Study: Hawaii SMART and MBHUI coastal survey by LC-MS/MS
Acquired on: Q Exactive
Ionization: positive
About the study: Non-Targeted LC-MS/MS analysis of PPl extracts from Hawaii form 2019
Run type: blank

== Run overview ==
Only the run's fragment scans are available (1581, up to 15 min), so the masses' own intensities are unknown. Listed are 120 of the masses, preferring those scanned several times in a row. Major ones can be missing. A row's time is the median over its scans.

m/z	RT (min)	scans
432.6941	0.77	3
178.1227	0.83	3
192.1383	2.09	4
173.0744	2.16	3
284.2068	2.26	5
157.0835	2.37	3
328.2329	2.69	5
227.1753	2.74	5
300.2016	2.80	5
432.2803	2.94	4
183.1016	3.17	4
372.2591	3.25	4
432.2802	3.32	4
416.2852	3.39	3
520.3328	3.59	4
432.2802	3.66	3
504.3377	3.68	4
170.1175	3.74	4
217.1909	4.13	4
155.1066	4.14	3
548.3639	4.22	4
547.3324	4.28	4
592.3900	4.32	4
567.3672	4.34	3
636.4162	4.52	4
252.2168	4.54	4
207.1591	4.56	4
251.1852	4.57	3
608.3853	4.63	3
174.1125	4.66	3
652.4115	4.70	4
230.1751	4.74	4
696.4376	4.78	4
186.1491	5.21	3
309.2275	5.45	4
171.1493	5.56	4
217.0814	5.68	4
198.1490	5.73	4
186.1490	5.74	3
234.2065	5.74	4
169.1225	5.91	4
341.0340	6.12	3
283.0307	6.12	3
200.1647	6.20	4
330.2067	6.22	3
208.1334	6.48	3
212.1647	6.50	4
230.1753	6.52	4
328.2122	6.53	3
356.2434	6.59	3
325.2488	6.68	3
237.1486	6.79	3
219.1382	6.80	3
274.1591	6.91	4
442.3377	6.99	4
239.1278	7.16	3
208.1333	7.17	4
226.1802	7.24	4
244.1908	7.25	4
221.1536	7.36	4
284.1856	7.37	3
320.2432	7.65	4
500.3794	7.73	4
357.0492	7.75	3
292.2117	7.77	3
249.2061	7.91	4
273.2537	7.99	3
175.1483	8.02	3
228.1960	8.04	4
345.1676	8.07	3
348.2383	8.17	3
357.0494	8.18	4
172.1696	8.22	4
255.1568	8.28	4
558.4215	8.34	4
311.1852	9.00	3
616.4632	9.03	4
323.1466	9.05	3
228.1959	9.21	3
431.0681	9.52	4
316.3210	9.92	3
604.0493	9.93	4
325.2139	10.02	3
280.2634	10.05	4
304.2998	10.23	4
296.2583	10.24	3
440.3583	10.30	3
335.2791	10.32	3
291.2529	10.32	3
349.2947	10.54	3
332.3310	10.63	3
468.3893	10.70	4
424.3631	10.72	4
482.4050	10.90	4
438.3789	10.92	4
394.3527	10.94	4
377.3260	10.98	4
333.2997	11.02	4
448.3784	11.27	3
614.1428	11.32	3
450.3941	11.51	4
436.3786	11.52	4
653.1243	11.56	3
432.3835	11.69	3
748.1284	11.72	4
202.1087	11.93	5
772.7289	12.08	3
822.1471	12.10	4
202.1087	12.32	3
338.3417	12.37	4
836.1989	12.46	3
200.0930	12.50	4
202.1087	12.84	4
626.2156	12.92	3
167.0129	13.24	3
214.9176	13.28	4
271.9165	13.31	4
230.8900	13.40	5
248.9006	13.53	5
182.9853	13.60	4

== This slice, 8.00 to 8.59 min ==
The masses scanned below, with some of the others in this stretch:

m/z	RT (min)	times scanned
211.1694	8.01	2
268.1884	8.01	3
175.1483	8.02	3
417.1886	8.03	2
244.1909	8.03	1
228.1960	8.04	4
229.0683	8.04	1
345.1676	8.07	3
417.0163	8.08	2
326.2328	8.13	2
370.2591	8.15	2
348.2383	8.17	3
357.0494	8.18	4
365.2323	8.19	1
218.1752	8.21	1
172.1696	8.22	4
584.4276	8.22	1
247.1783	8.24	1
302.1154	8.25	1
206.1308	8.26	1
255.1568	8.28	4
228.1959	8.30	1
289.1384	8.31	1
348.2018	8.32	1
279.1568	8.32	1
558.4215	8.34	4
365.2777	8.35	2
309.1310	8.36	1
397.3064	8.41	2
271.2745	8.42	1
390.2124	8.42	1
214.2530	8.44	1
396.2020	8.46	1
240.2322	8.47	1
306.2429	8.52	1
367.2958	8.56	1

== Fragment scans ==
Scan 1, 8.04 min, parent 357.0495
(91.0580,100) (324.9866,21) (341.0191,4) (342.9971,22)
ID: Ranked ion formulas (unconfirmed): C15H18ClN2O2S2+, score 0.12. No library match.

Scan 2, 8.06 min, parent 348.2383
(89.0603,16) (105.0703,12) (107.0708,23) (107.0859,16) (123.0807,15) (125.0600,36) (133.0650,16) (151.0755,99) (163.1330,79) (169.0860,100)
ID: Likely formula C17H30O6 ([M+NH4]+, ion C17H34NO6+).
Assigned peaks:
- m/z 89.0603 C4H9O2+
- m/z 105.0703 C8H9+
- m/z 107.0708 C4H11O3+
- m/z 107.0859 C8H11+
- m/z 123.0807 C8H11O+
- m/z 125.0600 C7H9O2+
- m/z 133.0650 C9H9O+
- m/z 151.0755 C9H11O2+
- m/z 163.1330 C8H19O3+
- m/z 169.0860 C9H13O3+

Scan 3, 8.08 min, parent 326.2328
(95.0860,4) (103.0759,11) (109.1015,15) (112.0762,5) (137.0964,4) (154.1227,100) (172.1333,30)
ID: Ion formula C18H32NO4+; adduct and structure open.
Assigned peaks:
- m/z 95.0860 C7H11+
- m/z 103.0759 C5H11O2+
- m/z 109.1015 C8H13+
- m/z 112.0762 C6H10NO+
- m/z 137.0964 C9H13O+
- m/z 154.1227 C9H16NO+
- m/z 172.1333 C9H18NO2+

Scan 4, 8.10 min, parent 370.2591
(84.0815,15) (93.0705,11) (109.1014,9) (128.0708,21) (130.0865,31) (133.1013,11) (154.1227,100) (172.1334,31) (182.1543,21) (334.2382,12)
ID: Ion formula C20H36NO5+; adduct and structure open. This scan alone may not settle the call.
Assigned peaks:
- m/z 84.0815 C5H10N+
- m/z 93.0705 C7H9+
- m/z 109.1014 C8H13+
- m/z 128.0708 C6H10NO2+
- m/z 130.0865 C6H12NO2+
- m/z 133.1013 C10H13+
- m/z 154.1227 C9H16NO+
- m/z 172.1334 C9H18NO2+
- m/z 182.1543 C11H20NO+
- m/z 334.2382 C20H32NO3+

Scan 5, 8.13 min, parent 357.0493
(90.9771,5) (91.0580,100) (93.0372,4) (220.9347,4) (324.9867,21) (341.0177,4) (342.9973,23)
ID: Ranked ion formulas (unconfirmed): C15H18ClN2O2S2+, score 0.19. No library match.

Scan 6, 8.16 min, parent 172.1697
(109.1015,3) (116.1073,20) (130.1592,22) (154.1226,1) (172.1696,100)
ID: Likely formula C10H21NO ([M+H]+, ion C10H22NO+). Likely class: Carboxylic acids and derivatives.
Assigned peaks:
- m/z 109.1015 C8H13+
- m/z 116.1073 C6H14NO+
- m/z 130.1592 C8H20N+
- m/z 172.1696 precursor
Candidates for C10H21NO [M+H]+, with the chance of each:
- 0.17 N,N-Dibutylacetamide, CCCCN(CCCC)C(C)=O
- 0.83 not listed

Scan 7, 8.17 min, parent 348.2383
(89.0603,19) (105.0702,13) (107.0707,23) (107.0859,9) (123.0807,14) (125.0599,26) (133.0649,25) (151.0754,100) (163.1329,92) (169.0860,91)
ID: Likely formula C17H30O6 ([M+NH4]+, ion C17H34NO6+).
Assigned peaks:
- m/z 89.0603 C4H9O2+
- m/z 105.0702 C8H9+
- m/z 107.0707 C4H11O3+
- m/z 107.0859 C8H11+
- m/z 123.0807 C8H11O+
- m/z 125.0599 C7H9O2+
- m/z 133.0649 C9H9O+
- m/z 151.0754 C9H11O2+
- m/z 163.1329 C8H19O3+
- m/z 169.0860 C9H13O3+

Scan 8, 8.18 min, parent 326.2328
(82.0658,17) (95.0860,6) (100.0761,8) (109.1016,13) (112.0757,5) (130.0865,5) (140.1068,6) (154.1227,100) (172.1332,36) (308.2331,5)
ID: Likely formula C18H31NO4 ([M+H]+, ion C18H32NO4+).
Assigned peaks:
- m/z 82.0658 C5H8N+
- m/z 95.0860 C7H11+
- m/z 100.0761 C5H10NO+
- m/z 109.1016 C8H13+
- m/z 112.0757 C6H10NO+
- m/z 130.0865 C6H12NO2+
- m/z 140.1068 C8H14NO+
- m/z 154.1227 C9H16NO+
- m/z 172.1332 C9H18NO2+

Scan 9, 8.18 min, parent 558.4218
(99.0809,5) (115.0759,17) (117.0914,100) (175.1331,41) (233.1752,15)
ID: [M+NH4]+ of C27H56O10; best candidate, uncertain: PPG (9), CC(O)COC(C)COC(C)COC(C)COC(C)COC(C)COC(C)COC(C)COC(C)CO.
Assigned peaks:
- m/z 99.0809 C6H11O+
- m/z 115.0759 C6H11O2+
- m/z 117.0914 C6H13O2+
- m/z 175.1331 C9H19O3+
- m/z 233.1752 C12H25O4+
Candidates for C27H56O10 [M+NH4]+, with the chance of each:
- 0.67 PPG (9), CC(O)COC(C)COC(C)COC(C)COC(C)COC(C)COC(C)COC(C)COC(C)CO
- 0.33 not listed

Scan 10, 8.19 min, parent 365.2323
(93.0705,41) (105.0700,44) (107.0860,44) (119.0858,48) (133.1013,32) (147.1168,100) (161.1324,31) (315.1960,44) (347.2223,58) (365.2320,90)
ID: Ion formula C21H33O5+; adduct and structure open.
Assigned peaks:
- m/z 93.0705 C7H9+
- m/z 105.0700 C8H9+
- m/z 107.0860 C8H11+
- m/z 119.0858 C9H11+
- m/z 133.1013 C10H13+
- m/z 147.1168 C11H15+
- m/z 161.1324 C12H17+
- m/z 315.1960 C20H27O3+
- m/z 347.2223 C21H31O4+
- m/z 365.2320 precursor

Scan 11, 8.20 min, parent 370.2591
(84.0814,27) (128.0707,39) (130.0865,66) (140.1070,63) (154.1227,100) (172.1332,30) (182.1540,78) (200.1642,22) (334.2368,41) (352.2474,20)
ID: Tentative composition C20H36NO5+. This scan alone may not settle the call.
Assigned peaks:
- m/z 84.0814 C5H10N+
- m/z 128.0707 C6H10NO2+
- m/z 130.0865 C6H12NO2+
- m/z 140.1070 C8H14NO+
- m/z 154.1227 C9H16NO+
- m/z 172.1332 C9H18NO2+
- m/z 182.1540 C11H20NO+

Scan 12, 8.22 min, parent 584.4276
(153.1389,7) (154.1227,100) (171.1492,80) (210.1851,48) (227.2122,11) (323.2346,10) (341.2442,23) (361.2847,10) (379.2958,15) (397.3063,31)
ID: Tentative composition C31H58N3O7+.
Assigned peaks:
- m/z 153.1389 C9H17N2+
- m/z 154.1227 C9H16NO+
- m/z 171.1492 C9H19N2O+
- m/z 210.1851 C13H24NO+
- m/z 227.2122 C13H27N2O+
- m/z 323.2346 C18H31N2O3+
- m/z 341.2442 C18H33N2O4+
- m/z 379.2958 C22H39N2O3+
- m/z 397.3063 C22H41N2O4+

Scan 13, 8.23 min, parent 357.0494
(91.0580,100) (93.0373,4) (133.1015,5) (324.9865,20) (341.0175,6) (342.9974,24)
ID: Ranked ion formulas (unconfirmed): C15H18ClN2O2S2+, score 0.26. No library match.

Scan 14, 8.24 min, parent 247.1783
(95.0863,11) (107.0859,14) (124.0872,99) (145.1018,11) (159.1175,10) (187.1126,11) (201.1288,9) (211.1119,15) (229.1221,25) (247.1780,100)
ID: [M+Na]+ of C13H24N2O; a weak lead is Dicyclohexylurea, O=C(NC1CCCCC1)NC1CCCCC1 or something close to it. Another ion of the same compound would help confirm this.
Assigned peaks:
- m/z 95.0863 C7H11+
- m/z 107.0859 C8H11+
- m/z 145.1018 C11H13+
- m/z 159.1175 C12H15+
- m/z 247.1780 precursor

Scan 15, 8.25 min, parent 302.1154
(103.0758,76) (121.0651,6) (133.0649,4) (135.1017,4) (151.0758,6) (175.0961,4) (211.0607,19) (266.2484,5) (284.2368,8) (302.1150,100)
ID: Tentative composition C14H21ClNO4+.
Assigned peaks:
- m/z 103.0758 C5H11O2+
- m/z 121.0651 C8H9O+
- m/z 133.0649 C9H9O+
- m/z 135.1017 C6H15O3+
- m/z 151.0758 C9H11O2+
- m/z 302.1150 precursor
Candidates for C14H20ClNO4 [M+H]+, with the chance of each:
- 0.38 3-chloro-3-[4-(3-ethoxy-2-hydroxypropoxy)phenyl]propanamide, CCOCC(O)COc1ccc(C(Cl)CC(N)=O)cc1
- 0.62 not listed

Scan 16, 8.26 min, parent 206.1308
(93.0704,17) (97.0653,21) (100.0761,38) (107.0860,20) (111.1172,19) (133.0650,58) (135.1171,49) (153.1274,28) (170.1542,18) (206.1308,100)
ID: [M+H]+ of C10H20ClNO; a weak lead is 10-chlorodecanamide, NC(=O)CCCCCCCCCCl or something close to it.
Assigned peaks:
- m/z 93.0704 C7H9+
- m/z 97.0653 C6H9O+
- m/z 100.0761 C5H10NO+
- m/z 107.0860 C8H11+
- m/z 111.1172 C8H15+
- m/z 170.1542 C10H20NO+
- m/z 206.1308 precursor
Candidates for C10H20ClNO [M+H]+, with the chance of each:
- 0.33 10-chlorodecanamide, NC(=O)CCCCCCCCCCl
- 0.67 not listed

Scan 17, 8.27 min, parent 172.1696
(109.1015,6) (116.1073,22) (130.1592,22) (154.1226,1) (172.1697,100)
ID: Likely formula C10H21NO ([M+H]+, ion C10H22NO+).
Assigned peaks:
- m/z 109.1015 C8H13+
- m/z 116.1073 C6H14NO+
- m/z 130.1592 C8H20N+
- m/z 172.1697 precursor
Candidates for C10H21NO [M+H]+, with the chance of each:
- 0.14 N,N-Dibutylacetamide, CCCCN(CCCC)C(C)=O
- 0.86 not listed

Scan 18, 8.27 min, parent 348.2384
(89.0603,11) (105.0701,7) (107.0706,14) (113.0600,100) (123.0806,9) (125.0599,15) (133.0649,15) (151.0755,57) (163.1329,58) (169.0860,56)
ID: Likely formula C17H30O6 ([M+NH4]+, ion C17H34NO6+).
Assigned peaks:
- m/z 89.0603 C4H9O2+
- m/z 105.0701 C8H9+
- m/z 107.0706 C4H11O3+
- m/z 113.0600 C6H9O2+
- m/z 123.0806 C8H11O+
- m/z 125.0599 C7H9O2+
- m/z 133.0649 C9H9O+
- m/z 151.0755 C9H11O2+
- m/z 163.1329 C8H19O3+
- m/z 169.0860 C9H13O3+

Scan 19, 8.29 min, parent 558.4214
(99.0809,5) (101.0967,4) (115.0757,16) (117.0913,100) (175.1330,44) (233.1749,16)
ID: [M+NH4]+ of C27H56O10; best candidate, uncertain: PPG (9), CC(O)COC(C)COC(C)COC(C)COC(C)COC(C)COC(C)COC(C)COC(C)CO.
Assigned peaks:
- m/z 99.0809 C6H11O+
- m/z 101.0967 C6H13O+
- m/z 115.0757 C6H11O2+
- m/z 117.0913 C6H13O2+
- m/z 175.1330 C9H19O3+
- m/z 233.1749 C12H25O4+
Candidates for C27H56O10 [M+NH4]+, with the chance of each:
- 0.67 PPG (9), CC(O)COC(C)COC(C)COC(C)COC(C)COC(C)COC(C)COC(C)COC(C)CO
- 0.33 not listed

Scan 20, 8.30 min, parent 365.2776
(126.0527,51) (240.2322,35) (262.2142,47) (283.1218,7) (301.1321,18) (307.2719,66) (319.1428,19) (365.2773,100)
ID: Ion formula C19H38N2NaO3+; adduct and structure open.
Assigned peaks:
- m/z 126.0527 C4H9NNaO2+
- m/z 240.2322 C15H30NO+
- m/z 262.2142 C15H29NNaO+
- m/z 365.2773 precursor

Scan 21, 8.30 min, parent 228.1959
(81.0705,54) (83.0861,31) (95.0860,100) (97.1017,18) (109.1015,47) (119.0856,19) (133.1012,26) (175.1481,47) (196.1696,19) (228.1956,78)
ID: Ion formula C13H26NO2+; adduct and structure open. Likely class: Fatty Acyls.
Assigned peaks:
- m/z 81.0705 C6H9+
- m/z 83.0861 C6H11+
- m/z 95.0860 C7H11+
- m/z 97.1017 C7H13+
- m/z 109.1015 C8H13+
- m/z 119.0856 C9H11+
- m/z 133.1012 C10H13+
- m/z 175.1481 C13H19+
- m/z 196.1696 C12H22NO+
- m/z 228.1956 precursor

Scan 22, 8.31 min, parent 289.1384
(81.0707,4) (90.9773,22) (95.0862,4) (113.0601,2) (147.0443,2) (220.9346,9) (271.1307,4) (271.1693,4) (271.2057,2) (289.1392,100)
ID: Small ions: 113.0601 C6H9O2+, 95.0862 C7H11+, 81.0707 C6H9+. No formula scored well. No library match.

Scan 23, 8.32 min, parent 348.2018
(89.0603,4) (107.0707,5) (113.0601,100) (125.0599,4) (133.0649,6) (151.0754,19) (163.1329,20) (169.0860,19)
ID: Tentative composition C16H30NO7+.
Assigned peaks:
- m/z 89.0603 C4H9O2+
- m/z 107.0707 C4H11O3+
- m/z 113.0601 C6H9O2+
- m/z 125.0599 C7H9O2+
- m/z 133.0649 C9H9O+
- m/z 151.0754 C9H11O2+
- m/z 163.1329 C8H19O3+
- m/z 169.0860 C9H13O3+

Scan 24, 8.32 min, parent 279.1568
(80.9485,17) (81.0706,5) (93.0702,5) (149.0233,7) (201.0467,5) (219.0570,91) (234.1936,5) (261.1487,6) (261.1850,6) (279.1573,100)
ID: Tentative composition C14H24NaO4+.

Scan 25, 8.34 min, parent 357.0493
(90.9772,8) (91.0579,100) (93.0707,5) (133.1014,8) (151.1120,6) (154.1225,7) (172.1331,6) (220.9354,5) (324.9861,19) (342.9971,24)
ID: Small ions: 151.1120 C10H15O+, 133.1014 C10H13+, 93.0707 C7H9+. Ranked ion formulas (unconfirmed): C15H18ClN2O2S2+, score 0.10. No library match.

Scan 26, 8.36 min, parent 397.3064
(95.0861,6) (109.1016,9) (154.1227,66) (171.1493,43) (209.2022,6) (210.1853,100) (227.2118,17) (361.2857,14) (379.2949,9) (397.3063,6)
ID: Likely formula C22H40N2O4 ([M+H]+, ion C22H41N2O4+).
Assigned peaks:
- m/z 95.0861 C7H11+
- m/z 109.1016 C8H13+
- m/z 154.1227 C9H16NO+
- m/z 171.1493 C9H19N2O+
- m/z 209.2022 C13H25N2+
- m/z 210.1853 C13H24NO+
- m/z 227.2118 C13H27N2O+
- m/z 361.2857 C22H37N2O2+
- m/z 397.3063 precursor

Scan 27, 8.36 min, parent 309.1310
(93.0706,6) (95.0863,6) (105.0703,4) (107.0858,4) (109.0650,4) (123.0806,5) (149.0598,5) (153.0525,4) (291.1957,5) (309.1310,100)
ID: Tentative composition C14H22NaO6+.
Assigned peaks:
- m/z 93.0706 C7H9+
- m/z 95.0863 C7H11+
- m/z 105.0703 C8H9+
- m/z 107.0858 C8H11+
- m/z 109.0650 C7H9O+
- m/z 123.0806 C8H11O+
- m/z 149.0598 C9H9O2+
- m/z 153.0525 C6H10NaO3+
- m/z 309.1310 precursor

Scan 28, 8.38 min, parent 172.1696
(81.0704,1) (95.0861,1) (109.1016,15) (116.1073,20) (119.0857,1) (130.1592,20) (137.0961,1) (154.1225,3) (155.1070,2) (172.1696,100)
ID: Likely formula C10H21NO ([M+H]+, ion C10H22NO+).
Assigned peaks:
- m/z 81.0704 C6H9+
- m/z 95.0861 C7H11+
- m/z 109.1016 C8H13+
- m/z 116.1073 C6H14NO+
- m/z 130.1592 C8H20N+
- m/z 172.1696 precursor
Candidates for C10H21NO [M+H]+, with the chance of each:
- 0.14 N,N-Dibutylacetamide, CCCCN(CCCC)C(C)=O
- 0.86 not listed

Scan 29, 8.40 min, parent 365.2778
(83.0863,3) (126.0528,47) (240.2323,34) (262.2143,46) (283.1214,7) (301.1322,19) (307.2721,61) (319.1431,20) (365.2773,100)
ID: [M+Na]+ of C19H38N2O3: Lauramidopropyl betaine, CCCCCCCCCCCC(=O)NCCC[N+](C)(C)CC(=O)[O-], or an isomer much like it.
Assigned peaks:
- m/z 83.0863 C6H11+
- m/z 126.0528 C4H9NNaO2+
- m/z 240.2323 C15H30NO+
- m/z 262.2143 C15H29NNaO+
- m/z 307.2721 C17H36N2NaO+
- m/z 365.2773 precursor

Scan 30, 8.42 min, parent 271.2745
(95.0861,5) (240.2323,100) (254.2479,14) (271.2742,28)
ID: [M+H]+ of C16H34N2O; a weak lead is N-[3-(methylamino)propyl]dodecanamide, CCCCCCCCCCCC(=O)NCCCNC or something close to it.
Assigned peaks:
- m/z 95.0861 C7H11+
- m/z 240.2323 C15H30NO+
- m/z 254.2479 C16H32NO+
- m/z 271.2742 precursor

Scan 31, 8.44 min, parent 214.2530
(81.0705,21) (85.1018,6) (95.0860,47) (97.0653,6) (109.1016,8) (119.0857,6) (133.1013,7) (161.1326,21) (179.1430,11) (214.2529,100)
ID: Tentative composition C14H32N+.

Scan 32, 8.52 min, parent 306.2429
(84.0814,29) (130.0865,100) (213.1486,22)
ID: Tentative composition C19H32NO2+.
Assigned peaks:
- m/z 84.0814 C5H10N+
- m/z 130.0865 C6H12NO2+

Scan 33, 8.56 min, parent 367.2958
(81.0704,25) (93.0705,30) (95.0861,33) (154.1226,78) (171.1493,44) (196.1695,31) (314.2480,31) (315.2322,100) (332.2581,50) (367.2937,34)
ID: Small ions: 95.0861 C7H11+, 93.0705 C7H9+, 81.0704 C6H9+. No formula scored well. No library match.

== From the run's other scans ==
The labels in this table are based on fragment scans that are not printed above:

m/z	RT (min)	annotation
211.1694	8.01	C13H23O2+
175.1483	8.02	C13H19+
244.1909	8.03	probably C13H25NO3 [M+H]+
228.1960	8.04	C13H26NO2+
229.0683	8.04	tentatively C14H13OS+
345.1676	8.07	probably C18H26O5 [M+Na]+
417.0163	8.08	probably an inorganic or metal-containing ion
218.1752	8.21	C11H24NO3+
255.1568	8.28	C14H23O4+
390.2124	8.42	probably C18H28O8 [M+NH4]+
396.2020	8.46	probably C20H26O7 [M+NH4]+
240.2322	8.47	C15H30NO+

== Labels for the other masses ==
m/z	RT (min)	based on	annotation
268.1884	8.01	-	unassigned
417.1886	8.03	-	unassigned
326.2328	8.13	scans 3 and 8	probably C18H31NO4 [M+H]+
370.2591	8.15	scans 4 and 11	probably C20H36NO5+
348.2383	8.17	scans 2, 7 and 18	probably C17H30O6 [M+NH4]+
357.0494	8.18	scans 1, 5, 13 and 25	unassigned
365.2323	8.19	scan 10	C21H33O5+
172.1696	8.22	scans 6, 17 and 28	probably C10H21NO [M+H]+
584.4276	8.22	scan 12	tentatively C31H58N3O7+
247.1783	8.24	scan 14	tentatively Dicyclohexylurea or an isomer, C13H24N2O [M+Na]+, usually a lab contaminant
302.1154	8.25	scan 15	tentatively C14H21ClNO4+
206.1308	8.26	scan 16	tentatively 10-chlorodecanamide or an isomer, C10H20ClNO [M+H]+
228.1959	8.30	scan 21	C13H26NO2+
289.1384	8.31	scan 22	unassigned
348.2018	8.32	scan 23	tentatively C16H30NO7+
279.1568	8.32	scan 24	tentatively C14H24NaO4+
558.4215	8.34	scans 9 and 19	tentatively PPG (9), C27H56O10 [M+NH4]+, usually a lab contaminant
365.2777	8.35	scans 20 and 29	Lauramidopropyl betaine or an isomer, C19H38N2O3 [M+Na]+, usually a lab contaminant
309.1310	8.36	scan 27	tentatively C14H22NaO6+
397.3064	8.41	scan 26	probably C22H40N2O4 [M+H]+
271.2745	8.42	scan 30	tentatively N-[3-(methylamino)propyl]dodecanamide or an isomer, C16H34N2O [M+H]+, usually a lab contaminant
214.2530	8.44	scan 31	tentatively C14H32N+
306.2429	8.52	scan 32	tentatively C19H32NO2+
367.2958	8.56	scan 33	unassigned